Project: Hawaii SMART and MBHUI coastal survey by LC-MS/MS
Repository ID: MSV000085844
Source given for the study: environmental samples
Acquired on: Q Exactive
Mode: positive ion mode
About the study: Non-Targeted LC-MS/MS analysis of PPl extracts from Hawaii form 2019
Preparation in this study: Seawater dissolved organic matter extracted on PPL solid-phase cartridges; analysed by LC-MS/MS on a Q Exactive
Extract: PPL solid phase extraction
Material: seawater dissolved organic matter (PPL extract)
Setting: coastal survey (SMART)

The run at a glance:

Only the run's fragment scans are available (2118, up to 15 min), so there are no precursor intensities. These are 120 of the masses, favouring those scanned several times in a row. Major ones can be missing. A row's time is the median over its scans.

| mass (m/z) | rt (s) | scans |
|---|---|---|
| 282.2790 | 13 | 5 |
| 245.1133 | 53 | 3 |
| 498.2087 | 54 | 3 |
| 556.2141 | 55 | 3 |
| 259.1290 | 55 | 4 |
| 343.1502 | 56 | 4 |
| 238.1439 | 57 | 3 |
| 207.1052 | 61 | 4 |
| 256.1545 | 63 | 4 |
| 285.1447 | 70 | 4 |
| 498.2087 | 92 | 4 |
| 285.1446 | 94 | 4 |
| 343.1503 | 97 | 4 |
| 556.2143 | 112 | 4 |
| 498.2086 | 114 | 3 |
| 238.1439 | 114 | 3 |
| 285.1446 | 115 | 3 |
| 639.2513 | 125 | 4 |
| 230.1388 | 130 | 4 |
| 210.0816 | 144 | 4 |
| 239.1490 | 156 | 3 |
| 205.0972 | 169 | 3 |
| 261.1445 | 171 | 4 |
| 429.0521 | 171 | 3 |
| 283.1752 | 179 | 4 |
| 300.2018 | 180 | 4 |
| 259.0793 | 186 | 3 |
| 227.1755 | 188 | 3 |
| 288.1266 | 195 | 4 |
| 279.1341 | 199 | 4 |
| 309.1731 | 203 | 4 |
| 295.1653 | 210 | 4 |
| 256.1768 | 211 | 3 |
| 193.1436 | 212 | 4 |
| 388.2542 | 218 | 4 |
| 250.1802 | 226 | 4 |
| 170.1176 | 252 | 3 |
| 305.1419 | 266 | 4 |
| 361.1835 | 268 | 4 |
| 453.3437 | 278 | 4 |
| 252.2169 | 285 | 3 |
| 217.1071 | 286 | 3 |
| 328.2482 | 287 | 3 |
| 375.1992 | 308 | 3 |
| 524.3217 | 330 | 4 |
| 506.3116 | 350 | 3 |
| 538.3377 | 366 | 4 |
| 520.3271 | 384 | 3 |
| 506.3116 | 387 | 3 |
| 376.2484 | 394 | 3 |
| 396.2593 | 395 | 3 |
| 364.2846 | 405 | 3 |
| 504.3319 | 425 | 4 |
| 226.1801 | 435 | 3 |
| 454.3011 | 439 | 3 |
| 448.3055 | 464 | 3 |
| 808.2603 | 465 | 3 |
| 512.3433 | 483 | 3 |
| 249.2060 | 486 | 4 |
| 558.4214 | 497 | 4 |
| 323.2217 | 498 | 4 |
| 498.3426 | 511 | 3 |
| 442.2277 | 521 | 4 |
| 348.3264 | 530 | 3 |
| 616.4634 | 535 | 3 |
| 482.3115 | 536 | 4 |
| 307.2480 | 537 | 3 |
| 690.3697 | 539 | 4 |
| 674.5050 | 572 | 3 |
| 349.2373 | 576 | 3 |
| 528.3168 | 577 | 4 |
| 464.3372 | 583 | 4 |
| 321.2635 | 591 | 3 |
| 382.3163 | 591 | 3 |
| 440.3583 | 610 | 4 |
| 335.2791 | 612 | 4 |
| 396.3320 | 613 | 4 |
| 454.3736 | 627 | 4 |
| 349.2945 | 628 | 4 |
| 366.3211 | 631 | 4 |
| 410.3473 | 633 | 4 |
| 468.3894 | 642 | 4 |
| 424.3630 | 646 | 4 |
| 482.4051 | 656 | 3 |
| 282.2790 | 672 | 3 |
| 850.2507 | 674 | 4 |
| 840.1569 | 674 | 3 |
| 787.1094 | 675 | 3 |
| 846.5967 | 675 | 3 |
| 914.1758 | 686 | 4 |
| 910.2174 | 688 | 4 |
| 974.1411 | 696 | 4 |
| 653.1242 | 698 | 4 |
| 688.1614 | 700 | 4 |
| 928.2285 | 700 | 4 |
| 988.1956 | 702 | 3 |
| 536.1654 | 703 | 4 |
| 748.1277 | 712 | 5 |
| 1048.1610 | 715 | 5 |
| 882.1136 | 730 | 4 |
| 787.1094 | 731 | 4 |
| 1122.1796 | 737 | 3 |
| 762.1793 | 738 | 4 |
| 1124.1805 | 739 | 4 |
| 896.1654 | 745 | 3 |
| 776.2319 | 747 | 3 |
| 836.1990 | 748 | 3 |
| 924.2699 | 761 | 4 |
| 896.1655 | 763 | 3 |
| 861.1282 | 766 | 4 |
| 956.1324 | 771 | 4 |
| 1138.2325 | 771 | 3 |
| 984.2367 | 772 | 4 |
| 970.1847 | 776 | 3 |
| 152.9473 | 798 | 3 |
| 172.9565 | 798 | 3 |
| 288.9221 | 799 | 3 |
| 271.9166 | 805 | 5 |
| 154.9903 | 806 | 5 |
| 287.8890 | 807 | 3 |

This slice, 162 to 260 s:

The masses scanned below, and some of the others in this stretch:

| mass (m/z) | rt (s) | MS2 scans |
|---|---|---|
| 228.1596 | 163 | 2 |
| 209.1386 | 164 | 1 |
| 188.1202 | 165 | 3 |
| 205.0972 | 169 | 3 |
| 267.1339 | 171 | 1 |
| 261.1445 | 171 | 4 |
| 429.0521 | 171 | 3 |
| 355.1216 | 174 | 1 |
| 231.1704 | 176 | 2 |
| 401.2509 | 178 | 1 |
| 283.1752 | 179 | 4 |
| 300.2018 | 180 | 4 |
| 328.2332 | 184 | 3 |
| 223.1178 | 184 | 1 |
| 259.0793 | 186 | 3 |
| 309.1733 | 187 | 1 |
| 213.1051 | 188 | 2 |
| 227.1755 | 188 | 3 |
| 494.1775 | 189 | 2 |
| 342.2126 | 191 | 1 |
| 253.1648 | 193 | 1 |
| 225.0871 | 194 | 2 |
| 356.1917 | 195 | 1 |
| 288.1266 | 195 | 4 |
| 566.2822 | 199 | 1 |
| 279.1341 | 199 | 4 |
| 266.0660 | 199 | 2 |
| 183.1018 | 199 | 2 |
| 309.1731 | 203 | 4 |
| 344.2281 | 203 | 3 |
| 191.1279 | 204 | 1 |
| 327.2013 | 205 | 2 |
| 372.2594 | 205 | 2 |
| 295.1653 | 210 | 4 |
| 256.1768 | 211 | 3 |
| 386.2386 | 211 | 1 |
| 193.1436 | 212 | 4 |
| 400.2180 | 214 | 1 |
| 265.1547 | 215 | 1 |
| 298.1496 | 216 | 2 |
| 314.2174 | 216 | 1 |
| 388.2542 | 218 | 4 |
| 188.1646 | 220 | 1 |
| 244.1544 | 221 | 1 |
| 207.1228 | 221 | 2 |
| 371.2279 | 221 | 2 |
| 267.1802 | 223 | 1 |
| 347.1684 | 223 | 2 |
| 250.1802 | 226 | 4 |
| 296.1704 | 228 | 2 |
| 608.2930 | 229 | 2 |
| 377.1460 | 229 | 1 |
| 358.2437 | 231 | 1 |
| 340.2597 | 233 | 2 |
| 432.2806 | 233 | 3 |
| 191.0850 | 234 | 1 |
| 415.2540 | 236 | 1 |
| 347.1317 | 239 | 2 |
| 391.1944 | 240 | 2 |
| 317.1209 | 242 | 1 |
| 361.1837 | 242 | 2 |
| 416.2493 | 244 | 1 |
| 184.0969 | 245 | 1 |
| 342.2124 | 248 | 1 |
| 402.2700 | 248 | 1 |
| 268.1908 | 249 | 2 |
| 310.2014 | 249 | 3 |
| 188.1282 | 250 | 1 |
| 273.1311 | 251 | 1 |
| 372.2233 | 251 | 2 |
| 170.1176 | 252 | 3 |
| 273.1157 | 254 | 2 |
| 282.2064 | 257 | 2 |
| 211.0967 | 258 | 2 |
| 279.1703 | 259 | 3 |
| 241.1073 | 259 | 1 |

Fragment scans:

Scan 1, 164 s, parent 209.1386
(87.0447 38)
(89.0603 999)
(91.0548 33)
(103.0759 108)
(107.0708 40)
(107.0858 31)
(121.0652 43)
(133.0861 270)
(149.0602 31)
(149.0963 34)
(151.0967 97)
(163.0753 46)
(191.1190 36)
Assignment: Ion C9H21O5+, likely [M+H]+ of C9H20O5; structure open.
Annotated peaks:
89.0603 C4H9O2+
103.0759 C5H11O2+
107.0708 C4H11O3+
121.0652 C8H9O+
133.0861 C6H13O3+ (loss of C3H8O2)
151.0967 C6H15O4+ (loss of C3H6O)

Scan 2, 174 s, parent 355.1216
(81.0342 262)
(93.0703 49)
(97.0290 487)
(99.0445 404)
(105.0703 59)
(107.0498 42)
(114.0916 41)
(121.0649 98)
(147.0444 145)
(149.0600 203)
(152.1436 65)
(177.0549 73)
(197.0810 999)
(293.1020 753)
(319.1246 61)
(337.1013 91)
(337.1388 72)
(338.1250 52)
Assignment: Small ions: 152.1436 C10H18N+, 121.0649 C8H9O+, 105.0703 C8H9+, 99.0445 C5H7O2+, 97.0290 C5H5O2+, 81.0342 C5H5O+. Ranked ion formulas (unconfirmed): C17H23O6S+ 0.31.

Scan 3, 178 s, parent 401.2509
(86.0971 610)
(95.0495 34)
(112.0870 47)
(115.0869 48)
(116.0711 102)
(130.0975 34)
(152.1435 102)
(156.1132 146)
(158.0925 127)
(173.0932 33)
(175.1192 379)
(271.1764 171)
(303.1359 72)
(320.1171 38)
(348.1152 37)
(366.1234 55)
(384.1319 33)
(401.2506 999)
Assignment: Ion C17H33N6O5+, likely [M+H]+ of C17H32N6O5; structure open.
Annotated peaks:
86.0971 C5H12N+
95.0495 C6H7O+
112.0870 C5H10N3+
115.0869 C5H11N2O+
116.0711 C5H10NO2+
130.0975 C5H12N3O+
152.1435 C10H18N+
156.1132 C7H14N3O+
158.0925 C6H12N3O2+
173.0932 C7H13N2O3+
175.1192 C6H15N4O2+
271.1764 C12H23N4O3+
401.2506 precursor

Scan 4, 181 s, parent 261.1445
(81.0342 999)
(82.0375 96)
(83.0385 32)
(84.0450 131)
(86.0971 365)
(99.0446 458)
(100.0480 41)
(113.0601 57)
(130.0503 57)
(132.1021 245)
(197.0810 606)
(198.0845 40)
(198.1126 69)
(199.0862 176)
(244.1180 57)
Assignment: [M+H]+ of C11H20N2O5; probably gamma-Glutamylleucine, CC(C)CC(NC(=O)CCC(N)C(=O)O)C(=O)O or a near isomer. Class: Carboxylic acids and derivatives.
Annotated peaks:
81.0342 C5H5O+
84.0450 C4H6NO+
86.0971 C5H12N+
99.0446 C5H7O2+
113.0601 C6H9O2+
130.0503 C5H8NO3+
132.1021 C6H14NO2+
197.0810 C10H13O4+
198.1126 C10H16NO3+ (loss of CH5NO2)
244.1180 C11H18NO5+ (loss of NH3)
Possible structures for C11H20N2O5 [M+H]+ (probability):
gamma-Glutamylleucine, CC(C)CC(NC(=O)CCC(N)C(=O)O)C(=O)O: 29%
CC(C)CC(NC(CCC(N)=O)C(=O)O)C(=O)O: 6%
gamma-Glu-Ile, CCC(C)C(NC(=O)CCC(N)C(=O)O)C(=O)O: 5%
something else: 60%

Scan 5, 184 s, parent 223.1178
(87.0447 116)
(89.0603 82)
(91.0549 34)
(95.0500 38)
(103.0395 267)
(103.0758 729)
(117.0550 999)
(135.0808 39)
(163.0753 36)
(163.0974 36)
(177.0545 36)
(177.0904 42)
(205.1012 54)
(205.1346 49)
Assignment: Ion C9H19O6+, likely [M+H]+ of C9H18O6; structure open.
Annotated peaks:
87.0447 C4H7O2+
89.0603 C4H9O2+
103.0395 C4H7O3+
103.0758 C5H11O2+
117.0550 C5H9O3+

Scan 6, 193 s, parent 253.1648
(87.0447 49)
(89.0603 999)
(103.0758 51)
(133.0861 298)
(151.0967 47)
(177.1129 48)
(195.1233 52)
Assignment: Level 3: related to the [M+H]+ ion of Tetraethyleneglycol monobutyl ether, CCCCOCCOCCOCCOCCO, with +O -CH2 (+1.9793 Da). (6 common, 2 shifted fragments) Ion C11H25O6+, neutral C11H24O6. The link is tentative.
Annotated peaks:
87.0447 C4H7O2+
89.0603 C4H9O2+
103.0758 C5H11O2+
133.0861 C6H13O3+
151.0967 C6H15O4+
177.1129 C8H17O4+ (loss of C3H8O2)
195.1233 C8H19O5+ (loss of C3H6O)

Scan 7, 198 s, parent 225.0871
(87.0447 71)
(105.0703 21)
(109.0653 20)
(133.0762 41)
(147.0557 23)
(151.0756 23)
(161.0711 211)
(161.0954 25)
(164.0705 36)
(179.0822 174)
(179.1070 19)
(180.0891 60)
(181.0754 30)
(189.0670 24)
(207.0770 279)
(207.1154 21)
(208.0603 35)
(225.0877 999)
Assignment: The ion is C10H13N2O4+.
Annotated peaks:
87.0447 C4H7O2+
105.0703 C8H9+
109.0653 C7H9O+
133.0762 C8H9N2+ (loss of C2H4O4)
147.0557 C8H7N2O+ (loss of C2H6O3)
151.0756 C9H11O2+ (loss of CH2N2O2)
161.0711 C9H9N2O+ (loss of CH2O2 + H2O)
164.0705 C9H10NO2+ (loss of CH3NO2)
179.0822 C9H11N2O2+ (loss of CH2O2)
180.0891 C9H12N2O2+•
189.0670 C10H9N2O2+ (loss of 2 H2O)
207.0770 C10H11N2O3+ (loss of H2O)
208.0603 C10H10NO4+ (loss of NH3)
225.0877 precursor

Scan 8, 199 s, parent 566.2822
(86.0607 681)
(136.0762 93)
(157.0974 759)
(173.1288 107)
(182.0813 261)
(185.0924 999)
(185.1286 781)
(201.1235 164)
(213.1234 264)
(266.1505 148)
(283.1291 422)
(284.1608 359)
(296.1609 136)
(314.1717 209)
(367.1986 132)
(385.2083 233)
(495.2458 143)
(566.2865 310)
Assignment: Ion C26H40N5O9+, likely [M+H]+ of C26H39N5O9; structure open.
Annotated peaks:
86.0607 C4H8NO+
136.0762 C8H10NO+
157.0974 C7H13N2O2+
173.1288 C8H17N2O2+
182.0813 C9H12NO3+
185.0924 C8H13N2O3+
185.1286 C9H17N2O2+
201.1235 C9H17N2O3+
213.1234 C10H17N2O3+
266.1505 C13H20N3O3+
283.1291 C13H19N2O5+
284.1608 C13H22N3O4+
296.1609 C14H22N3O4+
314.1717 C14H24N3O5+
367.1986 C17H27N4O5+
385.2083 C17H29N4O6+
495.2458 C23H35N4O8+ (loss of C3H5NO)
566.2865 precursor

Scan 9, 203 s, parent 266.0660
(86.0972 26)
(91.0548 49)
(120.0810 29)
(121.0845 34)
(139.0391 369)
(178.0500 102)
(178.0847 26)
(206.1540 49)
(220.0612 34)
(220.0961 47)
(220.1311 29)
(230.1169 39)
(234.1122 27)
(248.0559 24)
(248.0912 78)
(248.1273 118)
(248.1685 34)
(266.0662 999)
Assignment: Ion C12H12NO6+, likely [M+H]+ of C12H11NO6; structure open.
Annotated peaks:
91.0548 C7H7+
120.0810 C8H10N+
139.0391 C7H7O3+
178.0500 C9H8NO3+ (loss of C3H4O3)
220.0612 C11H10NO4+ (loss of CH2O2)
248.0559 C12H10NO5+ (loss of H2O)
266.0662 precursor
Possible structures for C12H11NO6 [M+H]+ (probability):
Nitecapone, CC(=O)C(=Cc1cc(O)c(O)c([N+](=O)[O-])c1)C(C)=O: 14%
something else: 86%

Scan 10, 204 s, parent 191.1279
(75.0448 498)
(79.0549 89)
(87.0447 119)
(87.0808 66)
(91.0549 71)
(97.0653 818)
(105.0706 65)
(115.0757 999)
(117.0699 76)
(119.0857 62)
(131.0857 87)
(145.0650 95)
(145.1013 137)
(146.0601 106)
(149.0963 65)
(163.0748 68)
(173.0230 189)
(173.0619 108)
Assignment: The ion is C9H19O4+.
Annotated peaks:
75.0448 C3H7O2+
79.0549 C6H7+
87.0447 C4H7O2+
87.0808 C5H11O+
91.0549 C7H7+
97.0653 C6H9O+
105.0706 C8H9+
115.0757 C6H11O2+ (loss of C3H8O2)
119.0857 C9H11+

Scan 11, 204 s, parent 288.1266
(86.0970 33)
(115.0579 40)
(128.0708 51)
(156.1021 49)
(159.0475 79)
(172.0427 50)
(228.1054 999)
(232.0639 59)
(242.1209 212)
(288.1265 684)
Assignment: C13H22NO4S+ fits the precursor's mass; [M+H]+ of C13H21NO4S. Structure not assigned.
Annotated peaks:
115.0579 C6H11S+
128.0708 C6H10NO2+
156.1021 C8H14NO2+
159.0475 C7H11O2S+
172.0427 C7H10NO2S+
228.1054 C11H18NO2S+ (loss of C2H4O2)
232.0639 C9H14NO4S+ (loss of C4H8)
242.1209 C12H20NO2S+ (loss of CH2O2)
288.1265 precursor

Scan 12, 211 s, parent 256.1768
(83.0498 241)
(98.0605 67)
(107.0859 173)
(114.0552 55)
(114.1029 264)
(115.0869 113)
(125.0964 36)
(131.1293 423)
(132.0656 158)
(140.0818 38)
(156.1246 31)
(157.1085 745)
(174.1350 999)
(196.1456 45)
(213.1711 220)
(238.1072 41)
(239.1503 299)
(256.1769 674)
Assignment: Ion C11H22N5O2+, likely [M+H]+ of C11H21N5O2; structure open.
Annotated peaks:
83.0498 C5H7O+
98.0605 C5H8NO+
107.0859 C8H11+
114.0552 C5H8NO2+
114.1029 C5H12N3+
115.0869 C5H11N2O+
131.1293 C5H15N4+
157.1085 C6H13N4O+ (loss of C5H9NO)
174.1350 C6H16N5O+ (loss of C5H6O)
196.1456 C10H18N3O+ (loss of CH4N2O)
213.1711 C10H21N4O+ (loss of HNCO)
239.1503 C11H19N4O2+ (loss of NH3)
256.1769 precursor
Possible structures for C11H21N5O2 [M+H]+ (probability):
CC(C)=CC(=O)NC(=N)NCCCCNC(N)=O (in silico): 19%
something else: 81%

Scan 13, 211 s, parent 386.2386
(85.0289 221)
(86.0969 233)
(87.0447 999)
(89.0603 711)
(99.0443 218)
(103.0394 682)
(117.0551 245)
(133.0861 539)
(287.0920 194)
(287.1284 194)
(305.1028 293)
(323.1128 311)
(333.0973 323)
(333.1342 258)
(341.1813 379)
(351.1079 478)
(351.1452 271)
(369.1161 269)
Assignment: The ion is C16H36NO9+.
Annotated peaks:
85.0289 C4H5O2+
87.0447 C4H7O2+
89.0603 C4H9O2+
99.0443 C5H7O2+
103.0394 C4H7O3+
117.0551 C5H9O3+
133.0861 C6H13O3+
341.1813 C14H29O9+ (loss of C2H7N)

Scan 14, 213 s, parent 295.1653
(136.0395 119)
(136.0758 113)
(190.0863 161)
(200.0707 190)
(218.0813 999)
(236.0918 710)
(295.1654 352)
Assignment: The ion is C15H23N2O4+.
Annotated peaks:
136.0395 C7H6NO2+
136.0758 C8H10NO+
190.0863 C11H12NO2+
200.0707 C12H10NO2+
218.0813 C12H12NO3+
236.0918 C12H14NO4+ (loss of C3H9N)
295.1654 precursor

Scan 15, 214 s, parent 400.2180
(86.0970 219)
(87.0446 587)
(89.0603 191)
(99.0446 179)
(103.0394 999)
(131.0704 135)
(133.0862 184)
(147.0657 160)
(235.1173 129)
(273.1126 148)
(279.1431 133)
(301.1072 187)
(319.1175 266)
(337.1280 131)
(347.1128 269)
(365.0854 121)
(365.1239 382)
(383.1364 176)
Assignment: The ion is C16H34NO10+. Class: Carboxylic acids and derivatives.
Annotated peaks:
87.0446 C4H7O2+
89.0603 C4H9O2+
99.0446 C5H7O2+
103.0394 C4H7O3+
131.0704 C6H11O3+
133.0862 C6H13O3+
147.0657 C6H11O4+
235.1173 C10H19O6+

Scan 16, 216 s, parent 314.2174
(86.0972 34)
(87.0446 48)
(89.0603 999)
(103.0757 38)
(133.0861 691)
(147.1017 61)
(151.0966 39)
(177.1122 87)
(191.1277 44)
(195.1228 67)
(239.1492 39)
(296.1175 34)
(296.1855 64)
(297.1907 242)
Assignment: Ion C13H32NO7+, likely [M+NH4]+ of C13H28O7; structure open.
Annotated peaks:
87.0446 C4H7O2+
89.0603 C4H9O2+
133.0861 C6H13O3+
147.1017 C7H15O3+
195.1228 C8H19O5+
297.1907 C13H29O7+ (loss of NH3)

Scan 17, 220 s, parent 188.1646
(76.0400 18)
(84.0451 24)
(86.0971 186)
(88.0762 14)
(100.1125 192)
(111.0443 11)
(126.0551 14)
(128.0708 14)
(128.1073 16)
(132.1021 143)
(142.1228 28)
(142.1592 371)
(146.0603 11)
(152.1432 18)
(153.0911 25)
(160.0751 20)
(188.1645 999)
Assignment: Ion C10H22NO2+, likely [M+H]+ of C10H21NO2; structure open.
Annotated peaks:
76.0400 C2H6NO2+
84.0451 C4H6NO+
86.0971 C5H12N+
100.1125 C6H14N+ (loss of C4H8O2)
128.1073 C7H14NO+ (loss of C3H8O)
132.1021 C6H14NO2+ (loss of C4H8)
142.1228 C8H16NO+ (loss of C2H6O)
142.1592 C9H20N+ (loss of CH2O2)
152.1432 C10H18N+ (loss of 2 H2O)
188.1645 precursor
Possible structures for C10H21NO2 [M+H]+ (probability):
2-(dibutylamino)acetic acid, CCCCN(CCCC)CC(=O)O: 36%
something else: 64%

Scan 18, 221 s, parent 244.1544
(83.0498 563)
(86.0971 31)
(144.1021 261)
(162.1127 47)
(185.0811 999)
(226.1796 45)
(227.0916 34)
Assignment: The ion is C12H22NO4+.
Annotated peaks:
83.0498 C5H7O+
144.1021 C7H14NO2+
162.1127 C7H16NO3+ (loss of C5H6O)
185.0811 C9H13O4+ (loss of C3H9N)

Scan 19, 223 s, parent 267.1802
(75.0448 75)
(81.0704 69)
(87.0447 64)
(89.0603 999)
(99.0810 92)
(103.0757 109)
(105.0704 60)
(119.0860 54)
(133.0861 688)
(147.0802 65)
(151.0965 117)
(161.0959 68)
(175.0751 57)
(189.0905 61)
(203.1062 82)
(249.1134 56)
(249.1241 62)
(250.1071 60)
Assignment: Ion C12H27O6+, likely [M+H]+ of C12H26O6; structure open.
Annotated peaks:
75.0448 C3H7O2+
81.0704 C6H9+
87.0447 C4H7O2+
89.0603 C4H9O2+
99.0810 C6H11O+
103.0757 C5H11O2+
105.0704 C8H9+
119.0860 C9H11+
133.0861 C6H13O3+
151.0965 C6H15O4+

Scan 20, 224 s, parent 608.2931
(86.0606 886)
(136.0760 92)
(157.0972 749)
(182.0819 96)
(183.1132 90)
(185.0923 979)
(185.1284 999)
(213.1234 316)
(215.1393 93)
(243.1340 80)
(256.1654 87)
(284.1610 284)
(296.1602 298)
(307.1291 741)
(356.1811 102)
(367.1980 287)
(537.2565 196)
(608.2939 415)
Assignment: Ion C28H42N5O10+, likely [M+H]+ of C28H41N5O10; structure open. Class: Carboxylic acids and derivatives.
Annotated peaks:
86.0606 C4H8NO+
136.0760 C8H10NO+
157.0972 C7H13N2O2+
182.0819 C9H12NO3+
183.1132 C9H15N2O2+
185.0923 C8H13N2O3+
185.1284 C9H17N2O2+
213.1234 C10H17N2O3+
215.1393 C10H19N2O3+
243.1340 C11H19N2O4+
256.1654 C12H22N3O3+
284.1610 C13H22N3O4+
296.1602 C14H22N3O4+
307.1291 C15H19N2O5+
537.2565 C25H37N4O9+ (loss of C3H5NO)
608.2939 precursor

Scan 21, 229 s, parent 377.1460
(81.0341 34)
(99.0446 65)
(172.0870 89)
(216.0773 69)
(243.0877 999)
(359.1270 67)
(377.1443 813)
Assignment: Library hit: Riboflavin; C17H20N4O6; [M+H]+; n1c2n(CC(O)C(O)C(O)CO)c3cc(C)c(C)cc3nc-2c(=O)[nH]c1=O.
Annotated peaks:
81.0341 C5H5O+
99.0446 C5H7O2+
172.0870 C10H10N3+
216.0773 C11H10N3O2+
377.1443 precursor

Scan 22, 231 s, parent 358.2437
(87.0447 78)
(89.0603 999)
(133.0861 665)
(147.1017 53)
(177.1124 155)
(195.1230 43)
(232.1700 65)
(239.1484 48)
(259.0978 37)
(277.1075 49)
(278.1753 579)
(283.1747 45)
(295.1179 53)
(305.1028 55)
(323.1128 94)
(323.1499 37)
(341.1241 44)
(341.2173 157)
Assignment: Ion C15H36NO8+, likely [M+NH4]+ of C15H32O8; structure open.
Annotated peaks:
87.0447 C4H7O2+
89.0603 C4H9O2+
133.0861 C6H13O3+
147.1017 C7H15O3+
177.1124 C8H17O4+
195.1230 C8H19O5+
341.2173 C15H33O8+ (loss of NH3)
Possible structures for C15H32O8 [M+NH4]+ (probability):
COCCOCCOCCOCCOCCOCCOCCO: 8%
OCCCOCCOCCOCCOCCOCCOCCO: 5%
something else: 87%

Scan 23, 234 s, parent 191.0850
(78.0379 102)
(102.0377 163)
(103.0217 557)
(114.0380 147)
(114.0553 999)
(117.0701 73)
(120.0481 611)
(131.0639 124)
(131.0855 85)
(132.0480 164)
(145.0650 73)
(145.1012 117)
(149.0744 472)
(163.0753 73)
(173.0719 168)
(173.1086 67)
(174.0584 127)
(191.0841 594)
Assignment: Ion C7H15N2O2S+, likely [M+H]+ of C7H14N2O2S; structure open.
Annotated peaks:
78.0379 C2H8NS+
102.0377 C4H8NS+ (loss of C3H7NO2)
103.0217 C4H7OS+ (loss of C3H8N2O)
114.0380 C5H8NS+ (loss of C2H7NO2)
114.0553 C5H8NO2+ (loss of C2H7NS)
120.0481 C4H10NOS+ (loss of C3H5NO)
131.0639 C5H11N2S+ (loss of C2H4O2)
132.0480 C5H10NOS+ (loss of C2H5NO)
149.0744 C5H13N2OS+ (loss of C2H2O)
174.0584 C7H12NO2S+ (loss of NH3)
191.0841 precursor
Possible structures for C7H14N2O2S [M+H]+ (probability):
S-[2-(3-aminopropanoylamino)ethyl] ethanethioate, CC(=O)SCCNC(=O)CCN: 38%
CC(=O)NCCC(=O)SCCN (in silico): 4%
something else: 58%

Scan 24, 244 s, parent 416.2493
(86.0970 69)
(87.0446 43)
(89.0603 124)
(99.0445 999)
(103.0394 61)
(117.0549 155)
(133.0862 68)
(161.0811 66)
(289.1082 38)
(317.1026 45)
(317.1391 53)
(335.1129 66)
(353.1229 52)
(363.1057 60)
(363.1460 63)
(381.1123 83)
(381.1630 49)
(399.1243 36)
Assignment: Ion C17H38NO10+, likely [M+NH4]+ of C17H34O10; structure open.
Annotated peaks:
87.0446 C4H7O2+
89.0603 C4H9O2+
99.0445 C5H7O2+
103.0394 C4H7O3+
117.0549 C5H9O3+
133.0862 C6H13O3+
161.0811 C7H13O4+

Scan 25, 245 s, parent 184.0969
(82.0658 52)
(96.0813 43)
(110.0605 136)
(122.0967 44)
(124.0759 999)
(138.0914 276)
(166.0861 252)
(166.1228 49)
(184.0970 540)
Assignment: The ion is C9H14NO3+.
Annotated peaks:
82.0658 C5H8N+
96.0813 C6H10N+ (loss of C3H4O3)
110.0605 C6H8NO+ (loss of C3H6O2)
122.0967 C8H12N+ (loss of CH2O3)
124.0759 C7H10NO+ (loss of C2H4O2)
138.0914 C8H12NO+ (loss of CH2O2)
166.0861 C9H12NO2+ (loss of H2O)
184.0970 precursor

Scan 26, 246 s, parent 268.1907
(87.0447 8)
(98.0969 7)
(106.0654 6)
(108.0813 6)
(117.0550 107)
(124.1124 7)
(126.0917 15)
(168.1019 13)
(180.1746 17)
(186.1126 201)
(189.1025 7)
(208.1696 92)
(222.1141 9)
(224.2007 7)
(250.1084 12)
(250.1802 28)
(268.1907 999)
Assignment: The ion is C15H26NO3+.
Annotated peaks:
117.0550 C5H9O3+
126.0917 C7H12NO+
168.1019 C9H14NO2+
180.1746 C12H22N+ (loss of C3H4O3)
186.1126 C9H16NO3+ (loss of C6H10)
208.1696 C13H22NO+ (loss of C2H4O2)
250.1802 C15H24NO2+ (loss of H2O)
268.1907 precursor

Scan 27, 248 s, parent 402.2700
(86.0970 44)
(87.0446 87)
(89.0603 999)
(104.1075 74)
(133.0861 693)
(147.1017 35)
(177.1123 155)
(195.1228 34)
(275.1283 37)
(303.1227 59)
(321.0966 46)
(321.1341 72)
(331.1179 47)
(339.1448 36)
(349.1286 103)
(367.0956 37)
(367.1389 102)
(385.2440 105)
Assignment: Ion C17H40NO9+, likely [M+NH4]+ of C17H36O9; structure open.
Annotated peaks:
87.0446 C4H7O2+
89.0603 C4H9O2+
133.0861 C6H13O3+
177.1123 C8H17O4+
385.2440 C17H37O9+ (loss of NH3)

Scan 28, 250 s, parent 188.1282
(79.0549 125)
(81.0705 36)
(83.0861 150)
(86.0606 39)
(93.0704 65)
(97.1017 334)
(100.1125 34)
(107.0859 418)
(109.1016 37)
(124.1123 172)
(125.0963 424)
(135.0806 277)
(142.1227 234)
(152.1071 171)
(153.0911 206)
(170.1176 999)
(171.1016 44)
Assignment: Tentatively 9-amino-9-oxononanoic acid, NC(=O)CCCCCCCC(=O)O (C9H17NO3, [M+H]+).
Annotated peaks:
79.0549 C6H7+
83.0861 C6H11+
93.0704 C7H9+
97.1017 C7H13+ (loss of C2H5NO3)
107.0859 C8H11+
124.1123 C8H14N+ (loss of CH2O2 + H2O)
125.0963 C8H13O+ (loss of CH5NO2)
135.0806 C9H11O+ (loss of 2 H2O + NH3)
142.1227 C8H16NO+ (loss of CH2O2)
152.1071 C9H14NO+ (loss of 2 H2O)
153.0911 C9H13O2+ (loss of H2O + NH3)
170.1176 C9H16NO2+ (loss of H2O)
171.1016 C9H15O3+ (loss of NH3)
Possible structures for C9H17NO3 [M+H]+ (probability):
9-amino-9-oxononanoic acid, NC(=O)CCCCCCCC(=O)O: 53%
8-amino-7-oxononanoic acid, CC(N)C(=O)CCCCCC(=O)O: 7%
8-amino-2-methyl-8-oxooctanoic acid, CC(CCCCCC(N)=O)C(=O)O: 5%
something else: 35%

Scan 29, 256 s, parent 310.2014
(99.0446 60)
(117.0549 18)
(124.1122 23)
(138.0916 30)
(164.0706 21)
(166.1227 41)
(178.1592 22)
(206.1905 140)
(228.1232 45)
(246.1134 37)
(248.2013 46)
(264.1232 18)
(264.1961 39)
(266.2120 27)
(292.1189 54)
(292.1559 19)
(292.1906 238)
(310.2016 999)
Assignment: The ion is C17H28NO4+.
Annotated peaks:
99.0446 C5H7O2+
117.0549 C5H9O3+
124.1122 C8H14N+
138.0916 C8H12NO+
164.0706 C9H10NO2+
166.1227 C10H16NO+
178.1592 C12H20N+
206.1905 C14H24N+
228.1232 C11H18NO4+ (loss of C6H10)
248.2013 C16H26NO+ (loss of CH2O3)
264.1961 C16H26NO2+ (loss of CH2O2)
266.2120 C16H28NO2+ (loss of CO2)
292.1906 C17H26NO3+ (loss of H2O)
310.2016 precursor

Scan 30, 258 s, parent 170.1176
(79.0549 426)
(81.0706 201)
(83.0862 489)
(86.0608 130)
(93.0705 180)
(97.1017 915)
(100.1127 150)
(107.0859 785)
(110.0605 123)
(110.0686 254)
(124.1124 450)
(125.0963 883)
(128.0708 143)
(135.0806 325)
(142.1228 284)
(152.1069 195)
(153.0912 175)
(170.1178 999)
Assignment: Elutes with scan 28, and the two masses fit one molecule, C9H17NO3, as [M+H]+ there and [M+H-H2O]+ here. The ion is then C9H16NO2+.
Annotated peaks:
79.0549 C6H7+ (loss of C3H9NO2)
81.0706 C6H9+ (loss of C3H7NO2)
83.0862 C6H11+ (loss of C3H5NO2)
86.0608 C4H8NO+ (loss of C5H8O)
93.0705 C7H9+ (loss of C2H7NO2)
97.1017 C7H13+ (loss of C2H3NO2)
100.1127 C6H14N+ (loss of C3H2O2)
107.0859 C8H11+ (loss of CH5NO2)
110.0605 C6H8NO+ (loss of C3H8O)
124.1124 C8H14N+ (loss of CH2O2)
125.0963 C8H13O+ (loss of CH3NO)
128.0708 C6H10NO2+ (loss of C3H6)
135.0806 C9H11O+ (loss of H2O + NH3)
142.1228 C8H16NO+ (loss of CO)
152.1069 C9H14NO+ (loss of H2O)
153.0912 C9H13O2+ (loss of NH3)
170.1178 precursor
Possible structures for C9H17NO3 [M+H-H2O]+ (probability):
9-amino-9-oxononanoic acid, NC(=O)CCCCCCCC(=O)O: 10%
something else: 90%

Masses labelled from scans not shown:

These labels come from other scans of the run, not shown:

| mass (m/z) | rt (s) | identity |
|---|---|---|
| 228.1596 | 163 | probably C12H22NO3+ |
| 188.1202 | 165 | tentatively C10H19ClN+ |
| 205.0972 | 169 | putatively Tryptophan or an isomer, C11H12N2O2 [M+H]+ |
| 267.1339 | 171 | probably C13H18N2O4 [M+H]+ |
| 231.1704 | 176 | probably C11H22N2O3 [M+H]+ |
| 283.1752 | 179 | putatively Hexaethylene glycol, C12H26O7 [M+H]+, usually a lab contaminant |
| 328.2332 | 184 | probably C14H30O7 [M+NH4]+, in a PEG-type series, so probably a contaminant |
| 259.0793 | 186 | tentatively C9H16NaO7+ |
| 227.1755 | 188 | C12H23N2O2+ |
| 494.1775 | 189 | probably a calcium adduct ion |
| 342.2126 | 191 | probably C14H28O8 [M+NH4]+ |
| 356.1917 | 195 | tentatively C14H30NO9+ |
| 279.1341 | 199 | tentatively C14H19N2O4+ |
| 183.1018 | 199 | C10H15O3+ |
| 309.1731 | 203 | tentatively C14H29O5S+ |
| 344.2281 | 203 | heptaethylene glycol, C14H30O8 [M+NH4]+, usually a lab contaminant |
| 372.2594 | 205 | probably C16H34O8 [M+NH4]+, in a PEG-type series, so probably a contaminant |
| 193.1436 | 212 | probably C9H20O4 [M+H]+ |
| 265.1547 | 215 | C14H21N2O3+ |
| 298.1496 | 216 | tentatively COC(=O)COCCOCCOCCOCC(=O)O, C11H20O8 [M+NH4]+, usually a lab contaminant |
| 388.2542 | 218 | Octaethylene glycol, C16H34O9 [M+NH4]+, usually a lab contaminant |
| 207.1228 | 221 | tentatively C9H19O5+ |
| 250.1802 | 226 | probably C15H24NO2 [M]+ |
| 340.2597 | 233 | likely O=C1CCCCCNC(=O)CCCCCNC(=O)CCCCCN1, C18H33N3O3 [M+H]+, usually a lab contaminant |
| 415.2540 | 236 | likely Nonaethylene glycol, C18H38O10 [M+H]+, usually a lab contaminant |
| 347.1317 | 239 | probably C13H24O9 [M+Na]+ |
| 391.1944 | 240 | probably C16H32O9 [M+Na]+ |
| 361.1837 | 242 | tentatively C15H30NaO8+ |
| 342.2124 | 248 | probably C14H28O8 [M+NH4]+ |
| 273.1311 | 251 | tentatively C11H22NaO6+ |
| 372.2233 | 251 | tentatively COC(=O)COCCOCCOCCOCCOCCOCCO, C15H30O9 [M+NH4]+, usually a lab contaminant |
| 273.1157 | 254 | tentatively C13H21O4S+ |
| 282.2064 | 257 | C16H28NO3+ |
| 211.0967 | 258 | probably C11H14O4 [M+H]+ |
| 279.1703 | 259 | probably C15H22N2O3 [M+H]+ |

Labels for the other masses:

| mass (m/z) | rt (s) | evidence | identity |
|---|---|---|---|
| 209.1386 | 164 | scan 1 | probably C9H20O5 [M+H]+ |
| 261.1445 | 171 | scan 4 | likely gamma-Glutamylleucine or an isomer, C11H20N2O5 [M+H]+ |
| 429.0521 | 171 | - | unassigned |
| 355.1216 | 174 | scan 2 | unassigned |
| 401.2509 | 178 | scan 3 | probably C17H32N6O5 [M+H]+ |
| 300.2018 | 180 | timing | probably [M+NH4]+ of the molecule that gives 283.1752 (putatively Hexaethylene glycol), usually a lab contaminant |
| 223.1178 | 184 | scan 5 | probably C9H18O6 [M+H]+ |
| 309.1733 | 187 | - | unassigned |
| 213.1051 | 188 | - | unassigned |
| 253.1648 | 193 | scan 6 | probably C11H24O6 [M+H]+ |
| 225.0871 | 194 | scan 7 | C10H13N2O4+ |
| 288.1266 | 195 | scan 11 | probably C13H21NO4S [M+H]+ |
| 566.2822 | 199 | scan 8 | probably C26H39N5O9 [M+H]+ |
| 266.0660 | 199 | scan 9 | probably C12H11NO6 [M+H]+ |
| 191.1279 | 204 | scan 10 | C9H19O4+ |
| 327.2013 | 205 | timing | probably [M+H]+ of the molecule that gives 344.2281 (heptaethylene glycol), usually a lab contaminant |
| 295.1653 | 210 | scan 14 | C15H23N2O4+ |
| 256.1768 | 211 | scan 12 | probably C11H21N5O2 [M+H]+ |
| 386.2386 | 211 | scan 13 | C16H36NO9+ |
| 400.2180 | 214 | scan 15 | C16H34NO10+ |
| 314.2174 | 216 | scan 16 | probably C13H28O7 [M+NH4]+ |
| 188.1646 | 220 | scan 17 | probably C10H21NO2 [M+H]+ |
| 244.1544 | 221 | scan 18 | C12H22NO4+ |
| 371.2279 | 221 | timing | probably [M+H]+ of the molecule that gives 388.2542 (Octaethylene glycol), usually a lab contaminant |
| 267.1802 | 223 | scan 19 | probably C12H26O6 [M+H]+ |
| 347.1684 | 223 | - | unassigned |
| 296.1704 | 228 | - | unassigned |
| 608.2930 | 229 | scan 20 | probably C28H41N5O10 [M+H]+ |
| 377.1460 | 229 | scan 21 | putatively Riboflavin, C17H20N4O6 [M+H]+ |
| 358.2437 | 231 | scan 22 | probably C15H32O8 [M+NH4]+ |
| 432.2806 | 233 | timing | probably [M+NH4]+ of the molecule that gives 415.2540 (likely Nonaethylene glycol), usually a lab contaminant |
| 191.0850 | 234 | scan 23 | probably C7H14N2O2S [M+H]+ |
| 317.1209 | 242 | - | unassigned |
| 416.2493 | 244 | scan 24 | probably C17H34O10 [M+NH4]+ |
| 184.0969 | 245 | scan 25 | C9H14NO3+ |
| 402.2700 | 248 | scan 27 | probably C17H36O9 [M+NH4]+ |
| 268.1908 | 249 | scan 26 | C15H26NO3+ |
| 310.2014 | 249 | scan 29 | C17H28NO4+ |
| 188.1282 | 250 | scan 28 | tentatively 9-amino-9-oxononanoic acid, C9H17NO3 [M+H]+ |
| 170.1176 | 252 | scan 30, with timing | probably [M+H-H2O]+ of the molecule that gives 188.1282 (tentatively 9-amino-9-oxononanoic acid) |
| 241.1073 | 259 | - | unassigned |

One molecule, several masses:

- At 179 s, 2 masses probably come from one molecule, putatively Hexaethylene glycol (C12H26O7), usually a lab contaminant: 283.1752 [M+H]+ and 300.2018 [M+NH4]+.
- At 203 s, 2 masses probably come from one molecule, heptaethylene glycol (C14H30O8), usually a lab contaminant: 344.2281 [M+NH4]+ and 327.2013 [M+H]+.
- At 218 s, 2 masses probably come from one molecule, Octaethylene glycol (C16H34O9), usually a lab contaminant: 388.2542 [M+NH4]+ and 371.2279 [M+H]+.
- At 236 s, 2 masses probably come from one molecule, likely Nonaethylene glycol (C18H38O10), usually a lab contaminant: 415.2540 [M+H]+ and 432.2806 [M+NH4]+.
- At 250 s, 2 masses probably come from one molecule, tentatively 9-amino-9-oxononanoic acid (C9H17NO3): 188.1282 [M+H]+ and 170.1176 [M+H-H2O]+.